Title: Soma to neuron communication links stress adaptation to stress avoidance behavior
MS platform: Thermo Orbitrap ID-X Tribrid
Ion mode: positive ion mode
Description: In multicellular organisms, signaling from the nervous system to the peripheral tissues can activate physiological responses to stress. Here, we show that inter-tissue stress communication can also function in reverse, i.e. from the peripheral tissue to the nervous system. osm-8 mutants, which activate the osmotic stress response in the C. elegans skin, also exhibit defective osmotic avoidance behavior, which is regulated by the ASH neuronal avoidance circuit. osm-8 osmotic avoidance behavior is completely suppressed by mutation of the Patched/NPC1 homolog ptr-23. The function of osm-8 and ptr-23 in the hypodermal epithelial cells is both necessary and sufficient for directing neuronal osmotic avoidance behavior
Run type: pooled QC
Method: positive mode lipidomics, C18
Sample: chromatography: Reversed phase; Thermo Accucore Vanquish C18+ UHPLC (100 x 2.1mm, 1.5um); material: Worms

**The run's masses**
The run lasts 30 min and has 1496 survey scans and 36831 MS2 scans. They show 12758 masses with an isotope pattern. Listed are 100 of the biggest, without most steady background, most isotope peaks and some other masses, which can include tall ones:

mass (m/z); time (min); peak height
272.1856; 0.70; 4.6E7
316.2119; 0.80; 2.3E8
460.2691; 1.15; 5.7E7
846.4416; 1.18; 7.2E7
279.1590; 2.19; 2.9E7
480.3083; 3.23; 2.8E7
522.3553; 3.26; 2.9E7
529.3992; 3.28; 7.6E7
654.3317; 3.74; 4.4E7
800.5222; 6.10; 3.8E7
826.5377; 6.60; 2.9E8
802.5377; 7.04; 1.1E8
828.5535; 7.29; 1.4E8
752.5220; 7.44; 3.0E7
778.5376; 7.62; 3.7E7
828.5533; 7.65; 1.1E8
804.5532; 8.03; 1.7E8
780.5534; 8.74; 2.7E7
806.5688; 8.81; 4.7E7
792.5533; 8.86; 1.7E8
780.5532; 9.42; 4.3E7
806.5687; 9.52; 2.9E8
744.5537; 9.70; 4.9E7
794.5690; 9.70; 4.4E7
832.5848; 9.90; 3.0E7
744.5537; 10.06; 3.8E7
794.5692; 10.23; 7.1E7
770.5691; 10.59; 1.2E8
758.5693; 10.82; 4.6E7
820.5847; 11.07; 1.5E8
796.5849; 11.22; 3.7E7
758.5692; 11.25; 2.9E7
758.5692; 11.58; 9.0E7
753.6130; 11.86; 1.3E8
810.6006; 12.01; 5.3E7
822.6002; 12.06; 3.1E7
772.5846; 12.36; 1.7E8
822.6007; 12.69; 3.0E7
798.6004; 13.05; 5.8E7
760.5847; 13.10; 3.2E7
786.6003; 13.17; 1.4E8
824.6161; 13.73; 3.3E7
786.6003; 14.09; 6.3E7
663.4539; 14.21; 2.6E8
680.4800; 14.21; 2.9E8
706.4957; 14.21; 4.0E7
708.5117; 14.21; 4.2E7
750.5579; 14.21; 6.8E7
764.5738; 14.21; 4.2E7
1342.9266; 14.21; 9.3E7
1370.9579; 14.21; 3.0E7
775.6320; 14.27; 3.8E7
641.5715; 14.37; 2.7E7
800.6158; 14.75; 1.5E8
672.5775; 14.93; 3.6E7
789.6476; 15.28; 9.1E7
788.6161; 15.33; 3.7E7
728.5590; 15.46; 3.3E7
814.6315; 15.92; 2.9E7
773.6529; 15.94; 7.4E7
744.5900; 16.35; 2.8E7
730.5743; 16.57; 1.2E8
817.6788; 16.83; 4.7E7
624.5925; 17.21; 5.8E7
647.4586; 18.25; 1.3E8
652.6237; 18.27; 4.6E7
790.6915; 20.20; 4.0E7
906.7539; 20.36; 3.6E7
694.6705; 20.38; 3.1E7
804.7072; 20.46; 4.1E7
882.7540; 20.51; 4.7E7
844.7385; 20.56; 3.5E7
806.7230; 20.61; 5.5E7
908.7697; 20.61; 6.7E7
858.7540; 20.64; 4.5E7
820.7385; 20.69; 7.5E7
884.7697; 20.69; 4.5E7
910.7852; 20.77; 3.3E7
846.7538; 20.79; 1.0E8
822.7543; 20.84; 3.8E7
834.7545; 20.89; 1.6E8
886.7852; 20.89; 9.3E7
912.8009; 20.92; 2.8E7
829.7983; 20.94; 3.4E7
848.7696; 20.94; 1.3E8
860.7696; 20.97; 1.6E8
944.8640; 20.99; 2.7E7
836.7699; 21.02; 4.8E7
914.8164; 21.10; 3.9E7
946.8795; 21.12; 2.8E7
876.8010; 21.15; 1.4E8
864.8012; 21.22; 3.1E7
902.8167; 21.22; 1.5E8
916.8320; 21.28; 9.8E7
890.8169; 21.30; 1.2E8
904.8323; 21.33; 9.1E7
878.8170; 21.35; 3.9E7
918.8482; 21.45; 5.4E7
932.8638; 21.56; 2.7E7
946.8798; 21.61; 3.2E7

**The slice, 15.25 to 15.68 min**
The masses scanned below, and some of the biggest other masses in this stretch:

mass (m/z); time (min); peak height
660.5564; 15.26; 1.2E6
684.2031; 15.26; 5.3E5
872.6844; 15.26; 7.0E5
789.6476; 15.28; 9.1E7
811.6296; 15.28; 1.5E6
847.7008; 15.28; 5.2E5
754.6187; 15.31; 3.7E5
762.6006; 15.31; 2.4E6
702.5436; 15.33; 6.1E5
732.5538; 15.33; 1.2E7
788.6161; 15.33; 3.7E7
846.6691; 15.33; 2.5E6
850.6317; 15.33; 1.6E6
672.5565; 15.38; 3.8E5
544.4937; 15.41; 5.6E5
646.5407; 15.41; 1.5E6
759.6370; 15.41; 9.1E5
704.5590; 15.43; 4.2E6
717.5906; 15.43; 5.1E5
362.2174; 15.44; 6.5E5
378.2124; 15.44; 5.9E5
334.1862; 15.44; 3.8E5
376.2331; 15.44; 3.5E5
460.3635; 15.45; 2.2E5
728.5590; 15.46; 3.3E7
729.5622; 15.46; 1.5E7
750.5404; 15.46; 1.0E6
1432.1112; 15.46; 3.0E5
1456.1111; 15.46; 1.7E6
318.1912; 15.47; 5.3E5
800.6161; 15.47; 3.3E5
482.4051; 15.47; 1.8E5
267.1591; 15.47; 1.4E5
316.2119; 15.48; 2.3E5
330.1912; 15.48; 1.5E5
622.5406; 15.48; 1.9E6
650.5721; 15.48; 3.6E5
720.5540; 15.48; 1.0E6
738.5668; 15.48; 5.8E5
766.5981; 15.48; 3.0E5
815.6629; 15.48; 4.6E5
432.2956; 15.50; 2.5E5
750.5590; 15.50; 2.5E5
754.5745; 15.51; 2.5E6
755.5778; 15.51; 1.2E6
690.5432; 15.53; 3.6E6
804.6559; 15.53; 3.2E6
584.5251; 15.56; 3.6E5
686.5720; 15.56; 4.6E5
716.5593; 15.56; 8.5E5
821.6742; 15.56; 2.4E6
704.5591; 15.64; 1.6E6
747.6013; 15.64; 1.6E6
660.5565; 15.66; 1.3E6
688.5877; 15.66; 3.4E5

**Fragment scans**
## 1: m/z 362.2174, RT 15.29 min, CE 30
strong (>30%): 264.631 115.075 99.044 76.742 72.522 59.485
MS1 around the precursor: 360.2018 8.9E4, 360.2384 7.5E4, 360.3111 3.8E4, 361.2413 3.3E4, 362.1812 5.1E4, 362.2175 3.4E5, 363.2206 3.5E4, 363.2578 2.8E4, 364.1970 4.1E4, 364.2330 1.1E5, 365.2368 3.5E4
Ion formula probably C17H32NO7+. This scan alone may not settle the call. Much of the strong signal is not assigned to this ion.

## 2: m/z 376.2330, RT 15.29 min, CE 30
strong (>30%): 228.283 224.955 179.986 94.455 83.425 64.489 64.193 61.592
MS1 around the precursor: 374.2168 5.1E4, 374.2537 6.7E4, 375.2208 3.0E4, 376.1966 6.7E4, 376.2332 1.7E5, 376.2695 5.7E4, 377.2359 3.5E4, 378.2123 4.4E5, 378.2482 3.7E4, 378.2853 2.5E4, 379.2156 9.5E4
Ion formula probably C18H34NO7+. This scan alone may not settle the call. Much of the strong signal is not assigned to this ion.

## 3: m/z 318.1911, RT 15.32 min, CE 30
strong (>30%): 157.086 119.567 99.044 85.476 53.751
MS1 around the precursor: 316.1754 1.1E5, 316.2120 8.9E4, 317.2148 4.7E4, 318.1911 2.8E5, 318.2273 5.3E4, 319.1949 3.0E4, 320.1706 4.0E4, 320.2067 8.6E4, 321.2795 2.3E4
Ion formula probably C15H28NO6+. This scan alone may not settle the call. Much of the strong signal is not assigned to this ion.

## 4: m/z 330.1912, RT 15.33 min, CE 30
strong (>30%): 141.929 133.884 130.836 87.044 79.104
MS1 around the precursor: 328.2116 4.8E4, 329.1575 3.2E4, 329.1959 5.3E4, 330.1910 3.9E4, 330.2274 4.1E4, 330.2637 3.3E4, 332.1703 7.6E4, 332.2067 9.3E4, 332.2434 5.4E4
Ion formula probably C16H28NO6+. This scan alone may not settle the call. Much of the strong signal is not assigned to this ion. The spectrum may be mixed.

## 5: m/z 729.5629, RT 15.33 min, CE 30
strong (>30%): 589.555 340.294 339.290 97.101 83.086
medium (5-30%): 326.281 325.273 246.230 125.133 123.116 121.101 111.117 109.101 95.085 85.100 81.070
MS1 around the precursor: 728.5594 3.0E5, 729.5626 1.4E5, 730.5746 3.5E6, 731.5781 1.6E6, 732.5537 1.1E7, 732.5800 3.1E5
Composition C41H79NO7P+; not identified further. The selected precursor is its M+1 isotope peak. Confidence 0.90.

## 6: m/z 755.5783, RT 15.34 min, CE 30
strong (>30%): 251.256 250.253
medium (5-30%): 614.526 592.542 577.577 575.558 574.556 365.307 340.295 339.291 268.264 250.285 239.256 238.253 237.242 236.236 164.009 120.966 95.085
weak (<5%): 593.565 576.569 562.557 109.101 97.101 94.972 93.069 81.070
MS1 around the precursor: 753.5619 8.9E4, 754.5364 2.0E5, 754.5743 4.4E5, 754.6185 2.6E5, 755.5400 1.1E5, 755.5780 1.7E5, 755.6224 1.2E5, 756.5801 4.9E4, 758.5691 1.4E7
Composition C43H81NO7P+; not identified further. Confidence 0.93. Likely class: Glycerophospholipids. The selected precursor is its M+1 isotope peak. The spectrum may be mixed.

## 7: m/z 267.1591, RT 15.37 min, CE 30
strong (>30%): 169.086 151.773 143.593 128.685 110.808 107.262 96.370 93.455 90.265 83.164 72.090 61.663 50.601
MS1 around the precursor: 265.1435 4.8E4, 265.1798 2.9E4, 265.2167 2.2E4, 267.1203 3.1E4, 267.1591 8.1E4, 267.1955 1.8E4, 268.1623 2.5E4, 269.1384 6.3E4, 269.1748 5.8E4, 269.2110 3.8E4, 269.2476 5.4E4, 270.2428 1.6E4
Composition C15H23O4+; not identified further. This scan alone may not settle the call. Much of the strong signal is not assigned to this ion.

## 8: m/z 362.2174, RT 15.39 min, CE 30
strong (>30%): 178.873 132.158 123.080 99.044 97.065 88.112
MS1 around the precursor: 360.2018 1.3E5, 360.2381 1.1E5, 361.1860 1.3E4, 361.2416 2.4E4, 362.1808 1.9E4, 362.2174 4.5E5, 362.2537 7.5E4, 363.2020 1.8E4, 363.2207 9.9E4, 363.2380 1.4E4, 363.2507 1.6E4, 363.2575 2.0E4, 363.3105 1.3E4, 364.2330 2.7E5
Ion formula probably C17H32NO7+. This scan alone may not settle the call. Confidence 0.81.
Assigned peaks:
- 97.065 C6H9O+
- 99.044 C5H7O2+
- 123.080 C8H11O+

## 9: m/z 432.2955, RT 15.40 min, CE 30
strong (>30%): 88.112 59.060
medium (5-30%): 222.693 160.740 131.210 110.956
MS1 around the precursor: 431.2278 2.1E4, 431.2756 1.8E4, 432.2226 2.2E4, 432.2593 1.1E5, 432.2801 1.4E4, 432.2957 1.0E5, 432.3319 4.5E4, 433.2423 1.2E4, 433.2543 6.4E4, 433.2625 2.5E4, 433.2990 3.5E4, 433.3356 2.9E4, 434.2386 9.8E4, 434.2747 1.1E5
Ion formula probably C22H42NO7+. This scan alone may not settle the call. Much of the strong signal is not assigned to this ion. The spectrum may be mixed.

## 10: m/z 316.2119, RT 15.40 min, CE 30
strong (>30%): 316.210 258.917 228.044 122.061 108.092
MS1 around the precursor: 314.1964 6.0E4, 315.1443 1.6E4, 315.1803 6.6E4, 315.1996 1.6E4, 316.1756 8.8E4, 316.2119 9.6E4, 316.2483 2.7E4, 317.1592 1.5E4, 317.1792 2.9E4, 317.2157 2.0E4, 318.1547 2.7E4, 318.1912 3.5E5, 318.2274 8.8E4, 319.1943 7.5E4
Ion formula probably C16H30NO5+. This scan alone may not settle the call. Much of the strong signal is not assigned to this ion. The spectrum may be mixed.

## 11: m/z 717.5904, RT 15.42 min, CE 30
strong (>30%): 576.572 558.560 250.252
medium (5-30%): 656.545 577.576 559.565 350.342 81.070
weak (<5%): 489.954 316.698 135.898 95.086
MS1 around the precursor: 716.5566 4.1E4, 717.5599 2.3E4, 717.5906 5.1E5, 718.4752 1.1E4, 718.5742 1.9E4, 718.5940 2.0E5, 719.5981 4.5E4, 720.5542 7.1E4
Probably PE-Cer 38:1;O2, C40H81N2O6P, as [M+H]+. Confidence 0.76.
Assigned peaks:
- 81.070 C6H9+
- 250.252 C17H32N+
- 350.342 C23H44NO+
- 558.560 C38H72NO+

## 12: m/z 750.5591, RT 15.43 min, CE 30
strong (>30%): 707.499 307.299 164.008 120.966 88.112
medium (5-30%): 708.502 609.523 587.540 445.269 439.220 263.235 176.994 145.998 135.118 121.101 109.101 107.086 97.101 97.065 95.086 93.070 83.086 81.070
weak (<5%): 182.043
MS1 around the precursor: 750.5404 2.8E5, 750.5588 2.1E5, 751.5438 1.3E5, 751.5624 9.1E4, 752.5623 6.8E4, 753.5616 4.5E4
Fragments with one fitting formula: 109.101 C8H13+, 97.101 C7H13+, 97.065 C6H9O+, 95.086 C7H11+, 93.070 C7H9+, 88.112 C5H14N+, 83.086 C6H11+, 81.070 C6H9+. Formula: undetermined. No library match. The spectrum may be mixed.

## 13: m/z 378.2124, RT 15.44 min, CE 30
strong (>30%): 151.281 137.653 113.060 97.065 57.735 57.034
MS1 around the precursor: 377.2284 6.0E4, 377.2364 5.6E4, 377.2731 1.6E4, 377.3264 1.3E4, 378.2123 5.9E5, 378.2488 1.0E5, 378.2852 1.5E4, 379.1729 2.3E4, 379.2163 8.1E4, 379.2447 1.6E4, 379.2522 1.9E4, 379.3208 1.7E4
Ion formula probably C17H32NO8+. Confidence 0.72.
Assigned peaks:
- 57.034 C3H5O+
- 97.065 C6H9O+
- 113.060 C6H9O2+

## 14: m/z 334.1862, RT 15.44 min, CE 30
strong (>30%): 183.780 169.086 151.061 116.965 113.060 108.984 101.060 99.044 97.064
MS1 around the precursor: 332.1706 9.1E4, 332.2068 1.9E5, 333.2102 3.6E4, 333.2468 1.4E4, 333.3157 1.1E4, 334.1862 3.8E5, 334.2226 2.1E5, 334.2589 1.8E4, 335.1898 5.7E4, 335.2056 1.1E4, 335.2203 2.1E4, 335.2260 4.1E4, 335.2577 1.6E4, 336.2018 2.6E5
Composition C15H28NO7+; not identified further. This scan alone may not settle the call. Confidence 0.94.
Assigned peaks:
- 97.064 C6H9O+
- 99.044 C5H7O2+
- 101.060 C5H9O2+
- 113.060 C6H9O2+
- 151.061 C5H11O5+
- 169.086 C9H13O3+

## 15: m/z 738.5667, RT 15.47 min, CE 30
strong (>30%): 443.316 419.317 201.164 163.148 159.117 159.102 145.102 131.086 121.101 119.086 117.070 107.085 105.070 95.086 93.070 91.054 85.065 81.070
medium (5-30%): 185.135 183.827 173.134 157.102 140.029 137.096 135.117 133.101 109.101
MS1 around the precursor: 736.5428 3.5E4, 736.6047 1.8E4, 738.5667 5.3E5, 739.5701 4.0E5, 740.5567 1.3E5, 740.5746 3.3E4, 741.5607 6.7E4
Composition C46H76NO6+; not identified further. Confidence 0.97. Likely class: Glycerolipids.
Assigned peaks:
- 81.070 C6H9+
- 85.065 C5H9O+
- 91.054 C7H7+
- 93.070 C7H9+
- 95.086 C7H11+
- 105.070 C8H9+
- 107.085 C8H11+
- 109.101 C8H13+
- 117.070 C9H9+
- 119.086 C9H11+
- 121.101 C9H13+
- 131.086 C10H11+
- 133.101 C10H13+
- 135.117 C10H15+
- 137.096 C9H13O+
- 159.102 C8H15O3+
- 159.117 C12H15+
- 163.148 C12H19+
- 201.164 C15H21+
- 419.317 C29H41NO+•

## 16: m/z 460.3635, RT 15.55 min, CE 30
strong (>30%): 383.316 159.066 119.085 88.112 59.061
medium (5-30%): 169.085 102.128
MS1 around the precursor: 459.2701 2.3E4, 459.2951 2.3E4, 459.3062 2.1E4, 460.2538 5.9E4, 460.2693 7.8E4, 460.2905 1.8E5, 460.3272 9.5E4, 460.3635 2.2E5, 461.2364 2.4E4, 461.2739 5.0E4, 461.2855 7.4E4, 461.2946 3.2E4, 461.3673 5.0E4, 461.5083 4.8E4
Composition C25H50NO6+; not identified further. Confidence 0.96.
Assigned peaks:
- 119.085 C9H11+
- 159.066 C7H11O4+
- 169.085 C9H13O3+
- 383.316 C23H43O4+ (C2H7NO2 lost)

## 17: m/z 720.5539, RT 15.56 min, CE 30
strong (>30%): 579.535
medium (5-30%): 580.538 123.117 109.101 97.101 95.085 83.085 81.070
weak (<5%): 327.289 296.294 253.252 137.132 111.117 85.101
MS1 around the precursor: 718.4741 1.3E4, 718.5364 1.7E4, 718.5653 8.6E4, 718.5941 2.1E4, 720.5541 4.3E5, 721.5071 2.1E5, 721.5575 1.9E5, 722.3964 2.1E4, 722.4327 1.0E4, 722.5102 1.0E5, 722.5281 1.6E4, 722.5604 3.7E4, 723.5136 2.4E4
PE 34:0, C39H78NO8P, [M+H]+; phosphatidylethanolamine by its class-specific fragments.
Assigned peaks:
- 81.070 C6H9+
- 83.085 C6H11+
- 95.085 C7H11+
- 97.101 C7H13+
- 109.101 C8H13+
- 123.117 C9H15+
- 579.535 C37H71O4+

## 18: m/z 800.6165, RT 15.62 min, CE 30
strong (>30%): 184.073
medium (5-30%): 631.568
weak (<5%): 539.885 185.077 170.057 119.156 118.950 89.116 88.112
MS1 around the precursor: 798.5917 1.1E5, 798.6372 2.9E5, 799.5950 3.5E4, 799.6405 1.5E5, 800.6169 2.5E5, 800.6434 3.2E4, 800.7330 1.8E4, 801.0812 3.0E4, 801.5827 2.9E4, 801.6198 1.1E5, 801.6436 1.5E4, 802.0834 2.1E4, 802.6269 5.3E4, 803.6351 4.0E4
Composition C45H87NO8P+; not identified further. Confidence 0.99. Likely class: Glycerophospholipids.
Assigned peaks:
- 88.112 C5H14N+
- 170.057 C4H13NO4P+
- 184.073 C5H15NO4P+
- 631.568 C44H73NO+•

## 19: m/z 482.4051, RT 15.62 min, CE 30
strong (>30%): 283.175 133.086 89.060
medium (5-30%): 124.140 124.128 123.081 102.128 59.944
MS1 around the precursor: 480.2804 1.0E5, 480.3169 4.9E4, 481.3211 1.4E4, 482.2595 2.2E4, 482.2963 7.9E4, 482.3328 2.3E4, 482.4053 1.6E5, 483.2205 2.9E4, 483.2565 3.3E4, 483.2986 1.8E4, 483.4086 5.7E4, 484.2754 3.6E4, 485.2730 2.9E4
Composition C25H56NO7+; not identified further. Confidence 0.98. Likely class: Organooxygen compounds.
Assigned peaks:
- 123.081 C8H11O+
- 283.175 C12H27O7+

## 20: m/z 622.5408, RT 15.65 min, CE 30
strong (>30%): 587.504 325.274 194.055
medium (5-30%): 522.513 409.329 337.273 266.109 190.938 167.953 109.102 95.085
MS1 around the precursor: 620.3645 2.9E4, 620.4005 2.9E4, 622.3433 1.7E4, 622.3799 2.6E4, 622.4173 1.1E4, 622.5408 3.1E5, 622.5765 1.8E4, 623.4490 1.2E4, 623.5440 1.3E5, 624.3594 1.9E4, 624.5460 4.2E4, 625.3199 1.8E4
[M+NH4]+ of DG 17:1_18:2, C38H68O5 (rule-based lipid annotation).
Assigned peaks:
- 95.085 C7H11+
- 109.102 C8H13+
- 325.274 C20H37O3+
- 337.273 C21H37O3+
- 587.504 C38H67O4+ (H2O + NH3 lost)

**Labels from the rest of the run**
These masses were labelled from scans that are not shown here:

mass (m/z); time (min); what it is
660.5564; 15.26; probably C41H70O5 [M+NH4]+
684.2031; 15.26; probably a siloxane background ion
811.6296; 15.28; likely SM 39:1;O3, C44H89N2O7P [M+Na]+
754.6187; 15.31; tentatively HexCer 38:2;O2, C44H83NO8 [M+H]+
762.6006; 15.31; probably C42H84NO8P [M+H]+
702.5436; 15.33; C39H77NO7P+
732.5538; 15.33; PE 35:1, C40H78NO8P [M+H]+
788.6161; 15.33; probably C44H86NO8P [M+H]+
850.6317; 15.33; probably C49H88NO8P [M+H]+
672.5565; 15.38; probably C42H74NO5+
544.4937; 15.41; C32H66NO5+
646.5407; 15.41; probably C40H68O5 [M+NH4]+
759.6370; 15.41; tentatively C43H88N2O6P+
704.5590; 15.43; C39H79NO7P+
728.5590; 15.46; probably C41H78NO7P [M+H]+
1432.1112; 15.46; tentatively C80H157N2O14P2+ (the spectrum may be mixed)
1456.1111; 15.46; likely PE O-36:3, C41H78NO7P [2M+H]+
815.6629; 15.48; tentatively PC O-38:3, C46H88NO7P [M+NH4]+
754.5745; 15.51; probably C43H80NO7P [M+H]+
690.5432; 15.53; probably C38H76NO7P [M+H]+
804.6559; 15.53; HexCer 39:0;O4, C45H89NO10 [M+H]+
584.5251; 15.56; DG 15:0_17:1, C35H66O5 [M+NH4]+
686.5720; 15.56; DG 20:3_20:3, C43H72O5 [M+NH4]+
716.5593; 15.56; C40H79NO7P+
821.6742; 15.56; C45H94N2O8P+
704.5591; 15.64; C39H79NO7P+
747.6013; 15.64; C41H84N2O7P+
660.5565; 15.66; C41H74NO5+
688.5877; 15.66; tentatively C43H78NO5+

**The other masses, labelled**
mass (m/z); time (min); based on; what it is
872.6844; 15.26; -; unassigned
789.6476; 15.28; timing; probably [M+H]+ of the molecule that gives 811.6296 (likely SM 39:1;O3)
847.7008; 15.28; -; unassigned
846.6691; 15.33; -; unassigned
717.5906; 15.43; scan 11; likely PE-Cer 38:1;O2, C40H81N2O6P [M+H]+
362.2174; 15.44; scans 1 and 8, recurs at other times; tentatively C17H32NO7+ (the spectrum may be mixed) (perhaps background, or a peak's tail)
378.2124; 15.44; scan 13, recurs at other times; tentatively C17H32NO8+ (perhaps background, or a peak's tail)
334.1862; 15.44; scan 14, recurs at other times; probably C15H28NO7+ (perhaps background, or a peak's tail)
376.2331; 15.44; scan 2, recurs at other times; tentatively C18H34NO7+ (the spectrum may be mixed) (perhaps background, or a peak's tail)
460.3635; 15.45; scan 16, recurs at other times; C25H50NO6+ (perhaps background, or a peak's tail)
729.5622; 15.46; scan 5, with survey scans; probably an isotope peak of 728.5590
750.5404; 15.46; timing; probably [M+Na]+ of the molecule that gives 728.5590 (C41H78NO7P)
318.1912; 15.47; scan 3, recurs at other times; tentatively C15H28NO6+ (the spectrum may be mixed) (perhaps background, or a peak's tail)
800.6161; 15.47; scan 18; C45H87NO8P+
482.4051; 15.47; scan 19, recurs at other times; C25H56NO7+ (perhaps background, or a peak's tail)
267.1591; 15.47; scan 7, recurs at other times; probably C15H23O4+ (the spectrum may be mixed) (perhaps background, or a peak's tail)
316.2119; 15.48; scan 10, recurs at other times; tentatively C16H30NO5+ (the spectrum may be mixed) (perhaps background, or a peak's tail)
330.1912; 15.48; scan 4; tentatively C16H28NO6+ (the spectrum may be mixed)
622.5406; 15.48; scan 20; DG 17:1_18:2, C38H68O5 [M+NH4]+
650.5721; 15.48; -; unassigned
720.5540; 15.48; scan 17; PE 34:0, C39H78NO8P [M+H]+
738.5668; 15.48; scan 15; C46H76NO6+
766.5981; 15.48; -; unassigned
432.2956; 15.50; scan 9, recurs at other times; tentatively C22H42NO7+ (the spectrum may be mixed) (perhaps background, or a peak's tail)
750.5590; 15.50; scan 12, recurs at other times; unassigned (perhaps background, or a peak's tail)
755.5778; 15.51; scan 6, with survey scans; probably an isotope peak of 754.5745

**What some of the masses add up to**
- At 15.28 min, 2 masses probably come from one molecule, likely SM 39:1;O3 (C44H89N2O7P): 811.6296 [M+Na]+ and 789.6476 [M+H]+.
- At 15.46 min, 2 masses probably come from one molecule, C41H78NO7P: 728.5590 [M+H]+ and 750.5404 [M+Na]+.